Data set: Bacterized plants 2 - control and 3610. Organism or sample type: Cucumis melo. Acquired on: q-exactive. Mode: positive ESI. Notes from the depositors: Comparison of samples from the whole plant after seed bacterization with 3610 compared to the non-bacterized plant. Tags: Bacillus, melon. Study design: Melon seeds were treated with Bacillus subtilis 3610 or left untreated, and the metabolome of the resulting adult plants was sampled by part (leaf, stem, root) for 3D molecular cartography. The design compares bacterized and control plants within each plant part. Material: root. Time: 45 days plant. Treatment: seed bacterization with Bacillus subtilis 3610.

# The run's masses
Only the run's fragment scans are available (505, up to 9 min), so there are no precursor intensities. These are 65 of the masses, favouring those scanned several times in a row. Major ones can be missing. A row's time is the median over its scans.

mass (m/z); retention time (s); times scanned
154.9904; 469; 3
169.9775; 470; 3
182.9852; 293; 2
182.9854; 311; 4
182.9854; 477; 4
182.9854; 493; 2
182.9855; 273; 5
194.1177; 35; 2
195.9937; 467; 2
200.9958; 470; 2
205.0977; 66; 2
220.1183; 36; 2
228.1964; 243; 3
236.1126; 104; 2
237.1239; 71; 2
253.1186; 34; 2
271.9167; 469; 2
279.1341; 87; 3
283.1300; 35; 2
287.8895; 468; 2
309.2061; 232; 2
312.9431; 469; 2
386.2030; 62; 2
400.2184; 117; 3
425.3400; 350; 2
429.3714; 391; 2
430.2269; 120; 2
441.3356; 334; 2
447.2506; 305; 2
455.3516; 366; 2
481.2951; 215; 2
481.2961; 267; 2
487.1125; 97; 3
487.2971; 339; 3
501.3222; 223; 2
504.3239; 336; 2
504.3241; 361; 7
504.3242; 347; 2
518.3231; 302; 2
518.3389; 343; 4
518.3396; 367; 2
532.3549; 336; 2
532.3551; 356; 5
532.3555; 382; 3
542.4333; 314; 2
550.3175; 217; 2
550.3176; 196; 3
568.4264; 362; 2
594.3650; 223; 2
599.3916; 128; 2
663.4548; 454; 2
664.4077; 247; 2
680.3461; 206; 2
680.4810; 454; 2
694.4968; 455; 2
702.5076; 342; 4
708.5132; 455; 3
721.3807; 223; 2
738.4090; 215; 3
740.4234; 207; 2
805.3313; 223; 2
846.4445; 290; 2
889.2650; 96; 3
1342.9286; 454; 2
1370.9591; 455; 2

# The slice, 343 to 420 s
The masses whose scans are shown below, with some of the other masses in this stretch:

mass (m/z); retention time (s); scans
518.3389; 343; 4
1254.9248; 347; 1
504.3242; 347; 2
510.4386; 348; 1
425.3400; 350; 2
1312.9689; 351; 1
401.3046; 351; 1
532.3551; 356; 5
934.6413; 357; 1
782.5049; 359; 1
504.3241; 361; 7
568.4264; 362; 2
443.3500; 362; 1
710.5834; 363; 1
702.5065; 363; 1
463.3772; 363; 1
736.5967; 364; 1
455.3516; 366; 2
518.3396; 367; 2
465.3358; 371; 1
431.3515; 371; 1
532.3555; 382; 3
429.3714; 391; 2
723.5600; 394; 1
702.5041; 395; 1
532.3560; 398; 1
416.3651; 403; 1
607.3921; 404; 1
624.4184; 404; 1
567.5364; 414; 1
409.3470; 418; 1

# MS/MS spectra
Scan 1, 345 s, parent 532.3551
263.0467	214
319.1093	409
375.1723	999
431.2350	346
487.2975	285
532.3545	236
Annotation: Mass differences fit C2H7N to 487.2975. Formula candidates: C31H51NO4P+ 0.39. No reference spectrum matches.

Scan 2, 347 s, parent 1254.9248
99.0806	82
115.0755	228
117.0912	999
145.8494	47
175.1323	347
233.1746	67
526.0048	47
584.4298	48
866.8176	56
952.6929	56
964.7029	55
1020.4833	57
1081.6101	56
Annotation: Likely CC(O)COC(C)COC(C)COC(C)COC(C)COC(C)COC(C)COC(C)COC(C)COC(C)COC(C)COC(C)COC(C)COC(C)COC(C)COC(C)COC(C)COC(C)COC(C)COC(C)COC(C)CO (C63H128O22, [M+NH4]+). Confidence 0.74.
Peak assignments:
- 99.0806: C6H11O+
- 115.0755: C6H11O2+
- 117.0912: C6H13O2+
- 175.1323: C9H19O3+
- 233.1746: C12H25O4+
Candidates for C63H128O22 [M+NH4]+, with the chance of each:
- CC(O)COC(C)COC(C)COC(C)COC(C)COC(C)COC(C)COC(C)COC(C)COC(C)COC(C)COC(C)COC(C)COC(C)COC(C)COC(C)COC(C)COC(C)COC(C)COC(C)COC(C)CO, p=0.74
- other, p=0.26

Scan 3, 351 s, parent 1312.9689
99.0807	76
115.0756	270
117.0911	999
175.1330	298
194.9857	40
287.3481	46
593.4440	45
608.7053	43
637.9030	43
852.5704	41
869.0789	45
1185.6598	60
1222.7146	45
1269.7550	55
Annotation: Tentatively CC(O)COC(C)COC(C)COC(C)COC(C)COC(C)COC(C)COC(C)COC(C)COC(C)COC(C)COC(C)COC(C)COC(C)COC(C)COC(C)COC(C)COC(C)COC(C)COC(C)COC(C)COC(C)CO (C66H134O23, [M+NH4]+). Confidence 0.58.
Peak assignments:
- 99.0807: C6H11O+
- 115.0756: C6H11O2+
- 117.0911: C6H13O2+
- 175.1330: C9H19O3+
Candidates for C66H134O23 [M+NH4]+, with the chance of each:
- CC(O)COC(C)COC(C)COC(C)COC(C)COC(C)COC(C)COC(C)COC(C)COC(C)COC(C)COC(C)COC(C)COC(C)COC(C)COC(C)COC(C)COC(C)COC(C)COC(C)COC(C)COC(C)CO, p=0.58
- other, p=0.42

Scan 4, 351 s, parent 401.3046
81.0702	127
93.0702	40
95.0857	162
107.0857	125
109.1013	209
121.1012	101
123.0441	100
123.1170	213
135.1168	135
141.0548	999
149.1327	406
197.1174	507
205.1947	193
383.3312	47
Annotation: Ion C26H41O3+, likely [M+H]+ of C26H40O3; structure open. Confidence 0.85.
Peak assignments:
- 81.0702: C6H9+
- 95.0857: C7H11+
- 107.0857: C8H11+
- 109.1013: C8H13+
- 121.1012: C9H13+
- 123.0441: C7H7O2+
- 123.1170: C9H15+
- 135.1168: C10H15+
- 141.0548: C7H9O3+
- 149.1327: C11H17+
- 197.1174: C11H17O3+
- 205.1947: C15H25+

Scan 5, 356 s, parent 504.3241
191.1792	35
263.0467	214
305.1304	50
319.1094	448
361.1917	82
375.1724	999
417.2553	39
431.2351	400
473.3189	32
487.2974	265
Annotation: Tentatively CC(C)(C)c1cc2c(c(C(C)(C)C)c1)OP(=O)(O)Oc1c(cc(C(C)(C)C)cc1C(C)(C)C)C2 (C29H43O4P, [M+NH4]+). Confidence 0.63.
Peak assignments:
- 263.0467: C13H12O4P+
- 305.1304: C17H22O3P+
- 319.1094: C17H20O4P+
- 361.1917: C21H30O3P+
- 375.1724: C21H28O4P+
- 431.2351: C25H36O4P+ (loss of C4H11N)
- 487.2974: C29H44O4P+ (loss of NH3)
Candidates for C29H43O4P [M+NH4]+, with the chance of each:
- CC(C)(C)c1cc2c(c(C(C)(C)C)c1)OP(=O)(O)Oc1c(cc(C(C)(C)C)cc1C(C)(C)C)C2, p=0.63
- other, p=0.37

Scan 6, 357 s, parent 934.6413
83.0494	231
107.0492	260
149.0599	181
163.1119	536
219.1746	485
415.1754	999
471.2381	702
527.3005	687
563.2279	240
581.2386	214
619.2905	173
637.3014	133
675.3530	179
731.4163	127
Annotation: Likely CC(C)(C)c1cc(CCC(=O)OCC(CO)(COC(=O)CCc2cc(C(C)(C)C)c(O)c(C(C)(C)C)c2)COC(=O)CCc2cc(C(C)(C)C)c(O)c(C(C)(C)C)c2)cc(C(C)(C)C)c1O (C56H84O10, [M+NH4]+). Confidence 0.75.
Peak assignments:
- 83.0494: C5H7O+
- 107.0492: C7H7O+ hydroxybenzyl
- 149.0599: C9H9O2+
- 163.1119: C11H15O+
- 219.1746: C15H23O+ from *Cc1cc(C(C)(C)C)c(O)c(C(C)(C)C)c1
- 415.1754: C23H27O7+
- 471.2381: C27H35O7+
- 527.3005: C31H43O7+
- 581.2386: C32H37O10+
- 637.3014: C36H45O10+
Candidates for C56H84O10 [M+NH4]+, with the chance of each:
- CC(C)(C)c1cc(CCC(=O)OCC(CO)(COC(=O)CCc2cc(C(C)(C)C)c(O)c(C(C)(C)C)c2)COC(=O)CCc2cc(C(C)(C)C)c(O)c(C(C)(C)C)c2)cc(C(C)(C)C)c1O, p=0.75
- other, p=0.25

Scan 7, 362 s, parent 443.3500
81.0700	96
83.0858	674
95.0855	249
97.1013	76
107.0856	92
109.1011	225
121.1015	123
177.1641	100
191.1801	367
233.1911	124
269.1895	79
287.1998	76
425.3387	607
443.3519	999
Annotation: Best ion formula, uncertain: C29H47O3+. This scan alone may not settle the call. Confidence 0.76.
Peak assignments:
- 81.0700: C6H9+
- 83.0858: C6H11+
- 95.0855: C7H11+
- 97.1013: C7H13+
- 107.0856: C8H11+
- 109.1011: C8H13+
- 121.1015: C9H13+
- 177.1641: C13H21+
- 191.1801: C14H23+
- 233.1911: C16H25O+
- 269.1895: C19H25O+
- 287.1998: C19H27O2+
- 443.3519: C29H47O3+ precursor

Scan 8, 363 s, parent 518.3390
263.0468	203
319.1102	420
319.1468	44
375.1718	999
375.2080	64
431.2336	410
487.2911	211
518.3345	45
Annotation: Formula candidates: C30H49NO4P+ 0.21. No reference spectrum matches.

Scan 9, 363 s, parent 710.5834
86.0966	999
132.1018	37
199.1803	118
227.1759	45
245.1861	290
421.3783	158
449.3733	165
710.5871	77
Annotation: Best ion formula, uncertain: C39H76N5O6+. Confidence 0.62.
Peak assignments:
- 86.0966: C5H12N+
- 199.1803: C11H23N2O+
- 227.1759: C12H23N2O2+
- 245.1861: C12H25N2O3+
- 421.3783: C26H49N2O2+
- 449.3733: C27H49N2O3+
- 710.5871: C39H76N5O6+ precursor
Candidates for C39H72N4O6 [M+NH4]+, with the chance of each:
- CCCCCCCCCCCCC1CC(=O)NC(CC(C)C)C(=O)NC(CC(C)C)C(=O)NC(CC(C)C)C(=O)NC(CC(C)C)C(=O)O1 (in silico), p=0.10
- other, p=0.90

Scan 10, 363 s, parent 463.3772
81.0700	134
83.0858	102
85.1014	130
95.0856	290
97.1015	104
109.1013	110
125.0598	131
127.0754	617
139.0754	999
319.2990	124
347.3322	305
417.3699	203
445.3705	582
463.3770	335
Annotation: Best ion formula, uncertain: C29H51O4+. Confidence 0.58.
Peak assignments:
- 81.0700: C6H9+
- 83.0858: C6H11+
- 85.1014: C6H13+
- 95.0856: C7H11+
- 97.1015: C7H13+
- 109.1013: C8H13+
- 125.0598: C7H9O2+
- 127.0754: C7H11O2+
- 139.0754: C8H11O2+
- 319.2990: C22H39O+
- 347.3322: C24H43O+
- 445.3705: C29H49O3+ (loss of H2O)
- 463.3770: C29H51O4+ precursor
Candidates for C29H50O4 [M+H]+, with the chance of each:
- Alpha-Tocospiro A, CC(=O)C1(O)C(C)=C(C)C(=O)C12CCC(C)(CCCC(C)CCCC(C)CCCC(C)C)O2, p=0.24
- CC(=O)C12OC(C)(CCCC(C)CCCC(C)CCCC(C)C)CCC1(O)C(=O)C(C)=C2C, p=0.07
- CC1=C(C)C(=O)C2(C)OC(C)(CCCC(C)CCCC(C)CCCC(C)C)CCC2(O)C1=O, p=0.05
- CC1=C(C)C(=O)C2(CCC(C)(O)CCCC(C)CCCC(C)CCCC(C)C)OC2(C)C1=O, p=0.05
- CC1=C(C)C(=O)C2(CCC(C)(CCCC(C)CCCC(C)CCCC(C)C)O2)C(C)(O)C1=O, p=0.05
- other, p=0.54

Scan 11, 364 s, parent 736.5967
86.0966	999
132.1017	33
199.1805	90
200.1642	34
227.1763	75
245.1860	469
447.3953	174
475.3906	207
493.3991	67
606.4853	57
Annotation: By mass alone: 86.0966 C5H12N+. Often a marker: 86.0966 (leucine or isoleucine immonium); isomers are possible. Formula candidates: C46H78N3O4+ 0.08. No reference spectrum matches.

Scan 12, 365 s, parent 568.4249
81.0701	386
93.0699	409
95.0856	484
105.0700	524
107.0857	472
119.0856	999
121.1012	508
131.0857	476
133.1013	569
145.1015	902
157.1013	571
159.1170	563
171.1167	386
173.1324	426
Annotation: By mass alone: 173.1324 C13H17+, 171.1167 C13H15+, 159.1170 C12H15+, 157.1013 C12H13+, 145.1015 C11H13+, 133.1013 C10H13+, 131.0857 C10H11+, 121.1012 C9H13+, 119.0856 C9H11+, 107.0857 C8H11+, 105.0700 C8H9+, 95.0856 C7H11+, 93.0699 C7H9+, 81.0701 C6H9+. No formula scored well. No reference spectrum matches.

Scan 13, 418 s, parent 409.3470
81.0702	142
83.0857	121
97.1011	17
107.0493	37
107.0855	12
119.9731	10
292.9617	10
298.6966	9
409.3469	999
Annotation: [M+H]+ of C29H44O; a weak lead is CCC(C=CC(C)C1CCC2C3C(=O)C=C4C=CCCC4(C)C3CCC12C)C(C)C or something close to it. Confidence 0.52.
Peak assignments:
- 81.0702: C6H9+
- 83.0857: C6H11+
- 97.1011: C7H13+
- 107.0493: C7H7O+
- 107.0855: C8H11+
- 409.3469: C29H45O+ precursor
Candidates for C29H44O [M+H]+, with the chance of each:
- CCC(C=CC(C)C1CCC2C3C(=O)C=C4C=CCCC4(C)C3CCC12C)C(C)C, p=0.43
- CCC(C=CC(C)C1CCC2C3CC(=O)C4=CC=CCC4(C)C3CCC12C)C(C)C, p=0.16
- other, p=0.41

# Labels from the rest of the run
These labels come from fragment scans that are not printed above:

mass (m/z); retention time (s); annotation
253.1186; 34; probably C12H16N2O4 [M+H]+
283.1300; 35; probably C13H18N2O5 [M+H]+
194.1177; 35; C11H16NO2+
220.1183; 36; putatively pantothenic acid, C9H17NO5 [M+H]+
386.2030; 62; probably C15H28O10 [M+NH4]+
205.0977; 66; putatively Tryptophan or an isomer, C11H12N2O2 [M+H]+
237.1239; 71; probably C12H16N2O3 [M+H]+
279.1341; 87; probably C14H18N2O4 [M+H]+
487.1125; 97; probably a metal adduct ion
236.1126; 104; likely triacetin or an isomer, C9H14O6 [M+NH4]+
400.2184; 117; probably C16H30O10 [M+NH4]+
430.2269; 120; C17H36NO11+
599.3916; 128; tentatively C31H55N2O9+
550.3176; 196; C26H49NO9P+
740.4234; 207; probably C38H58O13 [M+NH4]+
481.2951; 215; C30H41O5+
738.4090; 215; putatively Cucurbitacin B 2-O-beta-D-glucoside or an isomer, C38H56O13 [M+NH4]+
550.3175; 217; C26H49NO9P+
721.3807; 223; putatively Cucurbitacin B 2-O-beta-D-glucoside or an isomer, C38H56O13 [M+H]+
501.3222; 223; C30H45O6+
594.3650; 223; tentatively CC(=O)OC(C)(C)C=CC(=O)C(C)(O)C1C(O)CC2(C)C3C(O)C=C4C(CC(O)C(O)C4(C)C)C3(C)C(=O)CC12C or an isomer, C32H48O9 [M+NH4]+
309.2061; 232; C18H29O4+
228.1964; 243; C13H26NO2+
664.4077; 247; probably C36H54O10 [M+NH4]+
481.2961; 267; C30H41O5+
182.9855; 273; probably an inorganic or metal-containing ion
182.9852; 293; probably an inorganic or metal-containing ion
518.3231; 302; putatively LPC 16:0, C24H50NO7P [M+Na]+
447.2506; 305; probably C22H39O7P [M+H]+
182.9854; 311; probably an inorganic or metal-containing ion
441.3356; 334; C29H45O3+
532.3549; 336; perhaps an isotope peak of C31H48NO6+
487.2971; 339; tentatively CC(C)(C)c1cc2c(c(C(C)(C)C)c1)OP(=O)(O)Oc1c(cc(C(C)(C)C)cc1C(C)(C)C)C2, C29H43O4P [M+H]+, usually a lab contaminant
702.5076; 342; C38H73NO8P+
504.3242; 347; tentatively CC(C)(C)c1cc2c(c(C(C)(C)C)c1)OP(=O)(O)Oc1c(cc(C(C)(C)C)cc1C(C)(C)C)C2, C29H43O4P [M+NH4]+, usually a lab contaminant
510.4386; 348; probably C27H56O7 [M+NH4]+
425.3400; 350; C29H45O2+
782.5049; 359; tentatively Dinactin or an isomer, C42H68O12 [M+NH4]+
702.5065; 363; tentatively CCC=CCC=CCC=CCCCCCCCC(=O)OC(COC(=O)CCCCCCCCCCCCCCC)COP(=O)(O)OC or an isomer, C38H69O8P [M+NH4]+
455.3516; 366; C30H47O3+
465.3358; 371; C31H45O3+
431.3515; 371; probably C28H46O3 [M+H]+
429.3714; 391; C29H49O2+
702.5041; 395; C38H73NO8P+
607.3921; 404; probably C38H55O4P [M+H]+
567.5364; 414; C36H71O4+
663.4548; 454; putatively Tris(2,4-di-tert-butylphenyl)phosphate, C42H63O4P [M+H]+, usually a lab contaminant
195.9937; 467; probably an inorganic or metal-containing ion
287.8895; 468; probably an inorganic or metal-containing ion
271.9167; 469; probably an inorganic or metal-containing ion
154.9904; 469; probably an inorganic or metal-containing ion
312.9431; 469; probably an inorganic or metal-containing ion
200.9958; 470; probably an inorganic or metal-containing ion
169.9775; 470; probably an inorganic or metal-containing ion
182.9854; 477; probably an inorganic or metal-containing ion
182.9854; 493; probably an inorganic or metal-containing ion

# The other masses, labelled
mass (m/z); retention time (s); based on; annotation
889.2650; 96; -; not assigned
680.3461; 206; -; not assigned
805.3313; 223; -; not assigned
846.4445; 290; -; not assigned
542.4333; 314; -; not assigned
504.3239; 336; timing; probably [M+NH4]+ of the molecule that gives 487.2971 (C29H43O4P), usually a lab contaminant
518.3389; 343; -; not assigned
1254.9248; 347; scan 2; likely CC(O)COC(C)COC(C)COC(C)COC(C)COC(C)COC(C)COC(C)COC(C)COC(C)COC(C)COC(C)COC(C)COC(C)COC(C)COC(C)COC(C)COC(C)COC(C)COC(C)COC(C)CO, C63H128O22 [M+NH4]+, usually a lab contaminant
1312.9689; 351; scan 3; tentatively CC(O)COC(C)COC(C)COC(C)COC(C)COC(C)COC(C)COC(C)COC(C)COC(C)COC(C)COC(C)COC(C)COC(C)COC(C)COC(C)COC(C)COC(C)COC(C)COC(C)COC(C)COC(C)CO, C66H134O23 [M+NH4]+, usually a lab contaminant
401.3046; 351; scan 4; probably C26H40O3 [M+H]+
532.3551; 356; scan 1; not assigned
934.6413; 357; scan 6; likely CC(C)(C)c1cc(CCC(=O)OCC(CO)(COC(=O)CCc2cc(C(C)(C)C)c(O)c(C(C)(C)C)c2)COC(=O)CCc2cc(C(C)(C)C)c(O)c(C(C)(C)C)c2)cc(C(C)(C)C)c1O, C56H84O10 [M+NH4]+, usually a lab contaminant
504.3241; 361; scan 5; tentatively CC(C)(C)c1cc2c(c(C(C)(C)C)c1)OP(=O)(O)Oc1c(cc(C(C)(C)C)cc1C(C)(C)C)C2, C29H43O4P [M+NH4]+, usually a lab contaminant
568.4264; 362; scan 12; not assigned
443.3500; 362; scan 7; tentatively C29H47O3+
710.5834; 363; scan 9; tentatively C39H76N5O6+
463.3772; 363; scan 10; tentatively C29H51O4+
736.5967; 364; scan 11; not assigned
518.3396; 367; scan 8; not assigned
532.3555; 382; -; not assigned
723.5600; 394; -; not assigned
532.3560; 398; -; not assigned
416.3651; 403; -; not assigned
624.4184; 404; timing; probably [M+NH4]+ of the molecule that gives 607.3921 (C38H55O4P)
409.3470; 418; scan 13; tentatively CCC(C=CC(C)C1CCC2C3C(=O)C=C4C=CCCC4(C)C3CCC12C)C(C)C or an isomer, C29H44O [M+H]+
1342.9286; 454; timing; probably [2M+NH4]+ of the molecule that gives 663.4548 (putatively Tris(2,4-di-tert-butylphenyl)phosphate), usually a lab contaminant
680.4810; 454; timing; probably [M+NH4]+ of the molecule that gives 663.4548 (putatively Tris(2,4-di-tert-butylphenyl)phosphate), usually a lab contaminant
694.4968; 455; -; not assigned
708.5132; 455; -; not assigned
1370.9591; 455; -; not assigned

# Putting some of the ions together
- At 339 s, 2 masses probably come from one molecule, tentatively CC(C)(C)c1cc2c(c(C(C)(C)C)c1)OP(=O)(O)Oc1c(cc(C(C)(C)C)cc1C(C)(C)C)C2 (C29H43O4P), usually a lab contaminant: 487.2971 [M+H]+ and 504.3239 [M+NH4]+.
- At 404 s, 2 masses probably come from one molecule, C38H55O4P: 607.3921 [M+H]+ and 624.4184 [M+NH4]+.
- At 454 s, 3 masses probably come from one molecule, putatively Tris(2,4-di-tert-butylphenyl)phosphate (C42H63O4P), usually a lab contaminant: 663.4548 [M+H]+, 680.4810 [M+NH4]+ and 1342.9286 [2M+NH4]+.